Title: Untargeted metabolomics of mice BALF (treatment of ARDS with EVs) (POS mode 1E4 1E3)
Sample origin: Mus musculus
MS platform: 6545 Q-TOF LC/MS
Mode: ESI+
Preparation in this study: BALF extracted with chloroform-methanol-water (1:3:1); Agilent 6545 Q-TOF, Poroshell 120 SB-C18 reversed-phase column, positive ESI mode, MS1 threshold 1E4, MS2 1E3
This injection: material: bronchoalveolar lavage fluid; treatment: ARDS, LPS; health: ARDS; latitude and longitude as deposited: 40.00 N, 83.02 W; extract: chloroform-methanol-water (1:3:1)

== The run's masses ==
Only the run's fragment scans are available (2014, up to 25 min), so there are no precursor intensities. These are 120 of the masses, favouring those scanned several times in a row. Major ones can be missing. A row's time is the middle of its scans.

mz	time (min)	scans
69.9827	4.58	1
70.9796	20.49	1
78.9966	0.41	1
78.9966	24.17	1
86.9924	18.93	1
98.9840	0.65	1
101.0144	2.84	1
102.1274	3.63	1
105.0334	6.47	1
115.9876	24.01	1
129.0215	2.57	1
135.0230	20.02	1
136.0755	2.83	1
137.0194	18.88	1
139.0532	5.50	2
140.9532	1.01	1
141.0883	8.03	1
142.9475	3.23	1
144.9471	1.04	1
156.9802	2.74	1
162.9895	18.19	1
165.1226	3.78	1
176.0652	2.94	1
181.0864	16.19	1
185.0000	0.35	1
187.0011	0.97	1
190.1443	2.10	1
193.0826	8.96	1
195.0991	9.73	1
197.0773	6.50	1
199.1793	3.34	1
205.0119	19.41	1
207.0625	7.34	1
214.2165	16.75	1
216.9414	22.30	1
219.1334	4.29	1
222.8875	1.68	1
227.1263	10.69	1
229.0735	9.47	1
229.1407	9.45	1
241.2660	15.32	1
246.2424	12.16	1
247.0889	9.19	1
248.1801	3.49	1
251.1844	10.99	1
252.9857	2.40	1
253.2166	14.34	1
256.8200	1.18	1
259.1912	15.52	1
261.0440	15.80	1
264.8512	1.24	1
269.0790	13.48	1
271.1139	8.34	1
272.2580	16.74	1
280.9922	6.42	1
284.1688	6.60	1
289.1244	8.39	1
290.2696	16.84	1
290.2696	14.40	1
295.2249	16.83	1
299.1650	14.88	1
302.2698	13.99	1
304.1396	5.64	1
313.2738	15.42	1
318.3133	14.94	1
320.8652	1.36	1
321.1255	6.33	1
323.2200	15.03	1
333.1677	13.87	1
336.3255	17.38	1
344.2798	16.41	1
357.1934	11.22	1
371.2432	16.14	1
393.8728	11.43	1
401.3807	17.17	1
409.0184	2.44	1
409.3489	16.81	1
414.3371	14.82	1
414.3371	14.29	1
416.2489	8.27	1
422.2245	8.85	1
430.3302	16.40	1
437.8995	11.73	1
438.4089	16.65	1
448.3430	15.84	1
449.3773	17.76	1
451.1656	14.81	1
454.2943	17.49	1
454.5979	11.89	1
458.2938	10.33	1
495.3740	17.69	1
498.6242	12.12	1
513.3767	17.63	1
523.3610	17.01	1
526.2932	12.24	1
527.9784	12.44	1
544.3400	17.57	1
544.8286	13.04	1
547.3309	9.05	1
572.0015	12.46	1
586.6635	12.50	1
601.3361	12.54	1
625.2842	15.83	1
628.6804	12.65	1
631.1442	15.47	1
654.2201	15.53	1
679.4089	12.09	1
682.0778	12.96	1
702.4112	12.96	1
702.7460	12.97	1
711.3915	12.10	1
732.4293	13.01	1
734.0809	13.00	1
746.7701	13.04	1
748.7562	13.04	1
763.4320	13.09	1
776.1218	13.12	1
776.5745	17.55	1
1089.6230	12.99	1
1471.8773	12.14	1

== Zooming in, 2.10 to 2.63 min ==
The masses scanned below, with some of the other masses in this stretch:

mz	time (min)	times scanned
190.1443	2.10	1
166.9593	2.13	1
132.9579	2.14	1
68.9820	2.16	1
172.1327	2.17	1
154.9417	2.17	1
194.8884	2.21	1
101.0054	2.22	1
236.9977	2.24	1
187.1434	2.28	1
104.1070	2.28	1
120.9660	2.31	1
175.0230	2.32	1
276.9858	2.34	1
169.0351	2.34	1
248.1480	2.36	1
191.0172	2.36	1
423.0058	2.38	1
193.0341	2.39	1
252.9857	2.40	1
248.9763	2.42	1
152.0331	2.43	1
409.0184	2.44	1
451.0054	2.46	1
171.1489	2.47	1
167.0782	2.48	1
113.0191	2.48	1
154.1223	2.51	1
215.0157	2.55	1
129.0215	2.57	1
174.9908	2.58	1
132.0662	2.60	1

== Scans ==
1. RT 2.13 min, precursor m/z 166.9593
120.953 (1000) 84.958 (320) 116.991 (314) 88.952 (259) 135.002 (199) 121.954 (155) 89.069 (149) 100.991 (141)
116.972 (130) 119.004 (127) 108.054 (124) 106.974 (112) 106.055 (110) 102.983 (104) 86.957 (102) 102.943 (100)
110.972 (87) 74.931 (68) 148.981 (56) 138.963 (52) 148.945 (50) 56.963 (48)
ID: Likely inorganic or metal-containing ion. A better scan would help confirm this. (p = 0.75)

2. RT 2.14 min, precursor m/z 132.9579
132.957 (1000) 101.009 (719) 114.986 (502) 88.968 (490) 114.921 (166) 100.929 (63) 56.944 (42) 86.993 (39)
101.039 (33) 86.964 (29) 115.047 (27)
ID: Likely inorganic or metal-containing ion. A better scan would help confirm this. (p = 0.71)

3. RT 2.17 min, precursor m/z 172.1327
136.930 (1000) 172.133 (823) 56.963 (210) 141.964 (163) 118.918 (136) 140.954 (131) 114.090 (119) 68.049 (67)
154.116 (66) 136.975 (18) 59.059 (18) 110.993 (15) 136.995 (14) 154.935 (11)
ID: Ion formula C9H18NO2+; adduct and structure open. A better scan would help confirm this. Some main peaks are unassigned, so the spectrum may be mixed.

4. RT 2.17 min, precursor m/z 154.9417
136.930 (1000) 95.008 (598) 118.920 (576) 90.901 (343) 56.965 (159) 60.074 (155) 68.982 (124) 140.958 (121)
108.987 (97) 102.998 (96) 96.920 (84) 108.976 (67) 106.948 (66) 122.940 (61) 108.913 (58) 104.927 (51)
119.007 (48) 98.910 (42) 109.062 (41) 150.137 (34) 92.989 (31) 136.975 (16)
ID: Likely inorganic or metal-containing ion. (p = 0.80)

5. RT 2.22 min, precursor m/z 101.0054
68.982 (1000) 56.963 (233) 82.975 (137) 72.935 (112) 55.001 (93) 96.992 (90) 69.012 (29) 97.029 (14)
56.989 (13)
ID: Likely inorganic or metal-containing ion. (p = 0.80)

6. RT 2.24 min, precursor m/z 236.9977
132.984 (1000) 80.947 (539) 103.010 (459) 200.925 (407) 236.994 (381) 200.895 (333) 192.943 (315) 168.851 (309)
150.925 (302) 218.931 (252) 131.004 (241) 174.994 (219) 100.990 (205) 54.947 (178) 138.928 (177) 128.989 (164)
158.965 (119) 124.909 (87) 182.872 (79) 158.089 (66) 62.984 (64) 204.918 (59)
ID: Likely inorganic or metal-containing ion. A better scan would help confirm this. (p = 0.78)

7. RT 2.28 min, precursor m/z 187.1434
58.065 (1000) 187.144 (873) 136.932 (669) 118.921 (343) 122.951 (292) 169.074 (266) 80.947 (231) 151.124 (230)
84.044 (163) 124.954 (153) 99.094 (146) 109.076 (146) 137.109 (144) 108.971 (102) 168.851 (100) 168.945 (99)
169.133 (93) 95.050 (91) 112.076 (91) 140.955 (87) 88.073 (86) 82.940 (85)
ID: Ion formula probably C9H19N2O2+.

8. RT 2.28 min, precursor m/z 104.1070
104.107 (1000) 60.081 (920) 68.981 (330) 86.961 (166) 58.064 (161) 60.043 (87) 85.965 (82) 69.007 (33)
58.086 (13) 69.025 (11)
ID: Likely Choline, C[N+](C)(C)CCO (C5H14NO, [M]+). (p = 0.88). Likely class: Organonitrogen compounds.
Peak assignments:
58.064 C3H8N+ dimethyliminium
60.043 C2H6NO+ (C3H8 lost)
60.081 C3H10N+ protonated trimethylamine
104.107 C5H14NO+ (precursor)
Ranked candidates for C5H14NO [M]+:
Choline, C[N+](C)(C)CCO, p=0.88
something else, p=0.12

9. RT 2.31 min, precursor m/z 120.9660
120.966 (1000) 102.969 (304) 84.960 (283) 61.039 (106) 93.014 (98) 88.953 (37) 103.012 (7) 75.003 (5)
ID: Likely inorganic or metal-containing ion. (p = 0.80)

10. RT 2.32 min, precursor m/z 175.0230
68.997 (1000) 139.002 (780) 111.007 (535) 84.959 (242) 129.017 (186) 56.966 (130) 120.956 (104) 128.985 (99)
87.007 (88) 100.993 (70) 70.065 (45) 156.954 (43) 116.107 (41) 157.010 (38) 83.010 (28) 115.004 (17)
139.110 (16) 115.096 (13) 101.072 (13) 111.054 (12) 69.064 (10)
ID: Likely formula C6H6O6 ([M+H]+, ion C6H7O6+). (p = 0.85).
Peak assignments:
68.997 C3HO2+ (C3H6O4 lost)
87.007 C3H3O3+ (C3H4O3 lost)
111.007 C5H3O3+ (CH2O2 + H2O lost)
129.017 C5H5O4+ (CH2O2 lost)
Ranked candidates:
3,4-dihydroxyhexa-2,4-dienedioic acid, O=C(O)C=C(O)C(O)=CC(=O)O as [M+H]+, p=0.17
Citric acid, O=C(O)CC(O)(CC(=O)O)C(=O)O as [M+H-H2O]+, p=0.10
Aconitic acid, O=C(O)C=C(CC(=O)O)C(=O)O as [M+H]+, p=0.09
2,4-dioxohexanedioic acid, O=C(O)CC(=O)CC(=O)C(=O)O as [M+H]+ (in silico), p=0.03
something else, p=0.61

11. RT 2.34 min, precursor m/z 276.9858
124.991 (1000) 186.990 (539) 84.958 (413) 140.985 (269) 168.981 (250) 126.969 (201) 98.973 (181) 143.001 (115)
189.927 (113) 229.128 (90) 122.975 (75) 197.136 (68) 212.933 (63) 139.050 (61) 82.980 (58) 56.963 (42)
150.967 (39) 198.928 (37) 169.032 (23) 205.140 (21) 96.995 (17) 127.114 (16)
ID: Likely inorganic or metal-containing ion. (p = 0.80)

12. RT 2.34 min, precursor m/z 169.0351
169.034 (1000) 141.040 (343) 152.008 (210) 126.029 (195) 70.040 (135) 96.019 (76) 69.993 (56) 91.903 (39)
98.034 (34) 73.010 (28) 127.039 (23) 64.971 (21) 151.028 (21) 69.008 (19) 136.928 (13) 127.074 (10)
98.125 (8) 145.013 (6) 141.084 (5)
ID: Level 2: Uric acid | C5H4N4O3 | [M+H]+ | O=c1[nH]c(=O)c2[nH]c(=O)[nH]c2[nH]1 No standard was run, so an isomer is possible. (Organoheterocyclic compounds > Imidazopyrimidines).
Peak assignments:
96.019 C3H2N3O+ (C2H3NO2 lost)
98.034 C3H4N3O+ (C2HNO2 lost)
126.029 C4H4N3O2+ (HNCO lost)
141.040 C4H5N4O2+ (CO lost)
169.034 C5H5N4O3+ (precursor)

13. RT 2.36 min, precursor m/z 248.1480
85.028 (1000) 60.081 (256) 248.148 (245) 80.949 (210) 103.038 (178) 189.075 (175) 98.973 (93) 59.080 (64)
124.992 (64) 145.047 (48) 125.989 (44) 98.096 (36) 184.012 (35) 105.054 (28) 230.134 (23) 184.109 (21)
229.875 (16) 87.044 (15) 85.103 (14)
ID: Level 3: CAR 4:0;O | C11H21NO5 | [M+H]+. Only the carbons, unsaturation and extra oxygens of the chain are known.
Peak assignments:
60.081 C3H10N+ (C8H12O5 lost)
85.028 C4H5O2+ (C7H17NO3 lost)
103.038 C4H7O3+ (C7H15NO2 lost)
145.047 C6H9O4+ (C5H13NO lost)
189.075 C8H13O5+ (C3H9N lost)
248.148 C11H22NO5+ (precursor)

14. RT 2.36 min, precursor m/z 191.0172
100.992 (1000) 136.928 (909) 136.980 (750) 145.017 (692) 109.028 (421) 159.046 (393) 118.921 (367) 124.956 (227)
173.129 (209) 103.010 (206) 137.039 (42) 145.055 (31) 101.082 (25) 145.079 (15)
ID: Elutes with scan 12, and the two masses fit one molecule, C5H4N4O3, as [M+H]+ there and [M+Na]+ here. Without that clue: Ion formula probably C6H7O7+. A better scan would help confirm this. Some main peaks are unassigned, so the spectrum may be mixed.

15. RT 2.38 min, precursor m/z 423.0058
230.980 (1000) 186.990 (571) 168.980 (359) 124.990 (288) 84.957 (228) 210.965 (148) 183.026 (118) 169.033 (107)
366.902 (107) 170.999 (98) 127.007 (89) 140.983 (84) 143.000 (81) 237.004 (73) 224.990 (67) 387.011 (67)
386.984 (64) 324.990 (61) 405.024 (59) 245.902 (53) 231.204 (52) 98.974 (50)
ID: Likely metal adduct ion. (p = 0.51)

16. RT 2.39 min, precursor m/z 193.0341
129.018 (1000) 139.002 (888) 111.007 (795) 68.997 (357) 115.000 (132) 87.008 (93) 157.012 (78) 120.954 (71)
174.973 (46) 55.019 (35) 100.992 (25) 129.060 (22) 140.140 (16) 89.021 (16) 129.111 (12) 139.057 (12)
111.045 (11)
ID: C6H8O7, seen as [M+H]+. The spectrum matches Citric acid, O=C(O)CC(O)(CC(=O)O)C(=O)O (MSI level 2). Stereochemistry is not determined. Belongs to Carboxylic acids and derivatives.
Peak assignments:
68.997 C3HO2+ (C3H8O5 lost)
87.008 C3H3O3+ (C3H6O4 lost)
111.007 C5H3O3+
129.018 C5H5O4+ (CH2O2 + H2O lost)
157.012 C6H5O5+ (2 H2O lost)

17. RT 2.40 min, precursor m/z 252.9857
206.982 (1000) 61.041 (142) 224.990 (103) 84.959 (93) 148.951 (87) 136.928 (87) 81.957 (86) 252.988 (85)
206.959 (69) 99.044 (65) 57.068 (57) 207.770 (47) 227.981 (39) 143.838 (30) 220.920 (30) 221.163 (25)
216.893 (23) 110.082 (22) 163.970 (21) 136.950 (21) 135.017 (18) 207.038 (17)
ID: Likely inorganic or metal-containing ion. (p = 0.80)

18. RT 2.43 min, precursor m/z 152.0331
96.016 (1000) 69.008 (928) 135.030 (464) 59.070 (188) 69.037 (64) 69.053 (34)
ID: Ion formula probably C5H7NNaO3+. Another ion of the same compound would help confirm this. (p = 0.58)

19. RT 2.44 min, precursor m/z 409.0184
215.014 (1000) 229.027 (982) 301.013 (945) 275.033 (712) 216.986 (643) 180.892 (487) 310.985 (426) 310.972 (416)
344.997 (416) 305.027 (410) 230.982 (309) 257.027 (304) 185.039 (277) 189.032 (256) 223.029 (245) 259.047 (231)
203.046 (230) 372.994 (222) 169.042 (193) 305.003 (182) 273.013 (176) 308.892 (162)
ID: Probably not a sample metabolite as such: iron adduct ion, FeC16H17O9+. A better scan would help confirm this. (p = 0.54)

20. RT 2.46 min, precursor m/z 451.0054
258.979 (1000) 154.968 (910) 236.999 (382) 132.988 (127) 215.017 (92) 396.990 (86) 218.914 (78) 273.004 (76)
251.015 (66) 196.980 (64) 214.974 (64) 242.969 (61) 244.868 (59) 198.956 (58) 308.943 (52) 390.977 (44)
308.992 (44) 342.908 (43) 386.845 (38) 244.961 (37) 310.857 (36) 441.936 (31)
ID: Likely inorganic or metal-containing ion. (p = 0.80)

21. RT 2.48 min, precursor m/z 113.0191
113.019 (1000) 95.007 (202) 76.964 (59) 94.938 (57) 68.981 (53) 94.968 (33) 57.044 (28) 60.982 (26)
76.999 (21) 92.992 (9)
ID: Mass differences fit H2O to 95.007, 2 H2O to 76.999.

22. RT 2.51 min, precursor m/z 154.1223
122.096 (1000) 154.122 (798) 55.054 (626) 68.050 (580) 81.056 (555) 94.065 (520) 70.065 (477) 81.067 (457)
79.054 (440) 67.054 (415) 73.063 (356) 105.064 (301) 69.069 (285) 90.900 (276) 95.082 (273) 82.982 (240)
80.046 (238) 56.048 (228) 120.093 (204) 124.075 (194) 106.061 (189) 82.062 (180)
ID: Ion formula C9H16NO+; adduct and structure open. (p = 0.99).
Peak assignments:
55.054 C4H7+ (C5H9NO lost)
56.048 C3H6N+ (C6H10O lost)
67.054 C5H7+ (C4H9NO lost)
68.050 C4H6N+ (C5H10O lost)
69.069 C5H9+ (C4H7NO lost)
70.065 C4H8N+ (C5H8O lost)
73.063 C4H9O+ (C5H7N lost)
79.054 C6H7+ (C3H9NO lost)
94.065 C6H8N+ (C3H8O lost)
122.096 C8H12N+ (CH4O lost)
124.075 C7H10NO+ (C2H6 lost)
154.122 C9H16NO+ (precursor)
Ranked candidates for C9H15NO [M+H]+:
Pseudopelletierine, CN1C2CCCC1CC(=O)C2, p=0.34
supinidine methyl ether, COCC1=CCN2CCCC12, p=0.07
something else, p=0.59

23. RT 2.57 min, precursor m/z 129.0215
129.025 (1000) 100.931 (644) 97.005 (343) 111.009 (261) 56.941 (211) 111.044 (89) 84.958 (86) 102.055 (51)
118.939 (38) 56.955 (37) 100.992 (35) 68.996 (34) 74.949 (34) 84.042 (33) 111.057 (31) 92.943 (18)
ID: Likely inorganic or metal-containing ion. A better scan would help confirm this. (p = 0.67)

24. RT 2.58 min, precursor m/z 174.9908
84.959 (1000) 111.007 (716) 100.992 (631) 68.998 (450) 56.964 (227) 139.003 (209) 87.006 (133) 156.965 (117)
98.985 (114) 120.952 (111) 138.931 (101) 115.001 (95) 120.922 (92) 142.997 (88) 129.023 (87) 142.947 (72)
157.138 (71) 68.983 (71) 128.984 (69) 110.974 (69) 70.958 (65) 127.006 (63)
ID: Mass differences fit C2H2O3 to 100.992.

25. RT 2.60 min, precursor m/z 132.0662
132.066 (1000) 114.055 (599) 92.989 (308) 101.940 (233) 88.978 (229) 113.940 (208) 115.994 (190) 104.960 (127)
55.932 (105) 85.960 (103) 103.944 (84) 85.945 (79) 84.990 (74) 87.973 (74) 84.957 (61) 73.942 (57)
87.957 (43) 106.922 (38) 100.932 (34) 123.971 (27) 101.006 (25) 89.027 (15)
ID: Mass differences fit H2O to 114.055.

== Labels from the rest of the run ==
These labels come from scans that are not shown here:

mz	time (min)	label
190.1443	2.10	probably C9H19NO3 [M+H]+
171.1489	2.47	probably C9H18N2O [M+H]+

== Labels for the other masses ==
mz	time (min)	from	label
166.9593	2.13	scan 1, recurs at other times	probably an inorganic or metal-containing ion (perhaps background, or a peak's tail)
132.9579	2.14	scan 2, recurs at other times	probably an inorganic or metal-containing ion (perhaps background, or a peak's tail)
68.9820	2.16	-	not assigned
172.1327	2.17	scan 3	probably C9H18NO2+ (the spectrum may be mixed)
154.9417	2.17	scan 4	probably an inorganic or metal-containing ion
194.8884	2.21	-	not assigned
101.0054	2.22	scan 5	probably an inorganic or metal-containing ion
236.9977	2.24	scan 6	probably an inorganic or metal-containing ion
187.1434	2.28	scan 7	tentatively C9H19N2O2+
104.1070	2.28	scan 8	likely Choline, C5H14NO [M]+
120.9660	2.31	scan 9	probably an inorganic or metal-containing ion
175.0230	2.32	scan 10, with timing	probably [M+H-H2O]+ of the molecule that gives 193.0341 (putatively Citric acid)
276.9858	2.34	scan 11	probably an inorganic or metal-containing ion
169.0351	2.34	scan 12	putatively Uric acid, C5H4N4O3 [M+H]+
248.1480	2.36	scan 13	CAR 4:0;O, C11H21NO5 [M+H]+
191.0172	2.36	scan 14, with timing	tentatively C6H7O7+ (the spectrum may be mixed), though it may just be [M+Na]+ of the molecule that gives 169.0351 (putatively Uric acid)
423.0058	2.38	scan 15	probably a metal adduct ion
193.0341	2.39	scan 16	putatively Citric acid, C6H8O7 [M+H]+
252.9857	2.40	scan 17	probably an inorganic or metal-containing ion
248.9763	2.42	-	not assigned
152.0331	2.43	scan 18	tentatively C5H7NNaO3+
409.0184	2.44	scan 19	probably an iron adduct ion
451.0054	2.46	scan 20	probably an inorganic or metal-containing ion
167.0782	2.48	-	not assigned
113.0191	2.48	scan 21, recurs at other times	not assigned (perhaps background, or a peak's tail)
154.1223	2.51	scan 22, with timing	probably [M+H-NH3]+ of the molecule that gives 171.1489 (C9H18N2O)
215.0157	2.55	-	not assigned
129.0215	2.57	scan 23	probably an inorganic or metal-containing ion
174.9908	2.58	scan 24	not assigned
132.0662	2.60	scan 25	not assigned

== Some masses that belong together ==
- At 2.39 min, 2 masses probably come from one molecule, putatively Citric acid (C6H8O7): 193.0341 [M+H]+ and 175.0230 [M+H-H2O]+.
- At 2.47 min, 2 masses probably come from one molecule, C9H18N2O: 171.1489 [M+H]+ and 154.1223 [M+H-NH3]+.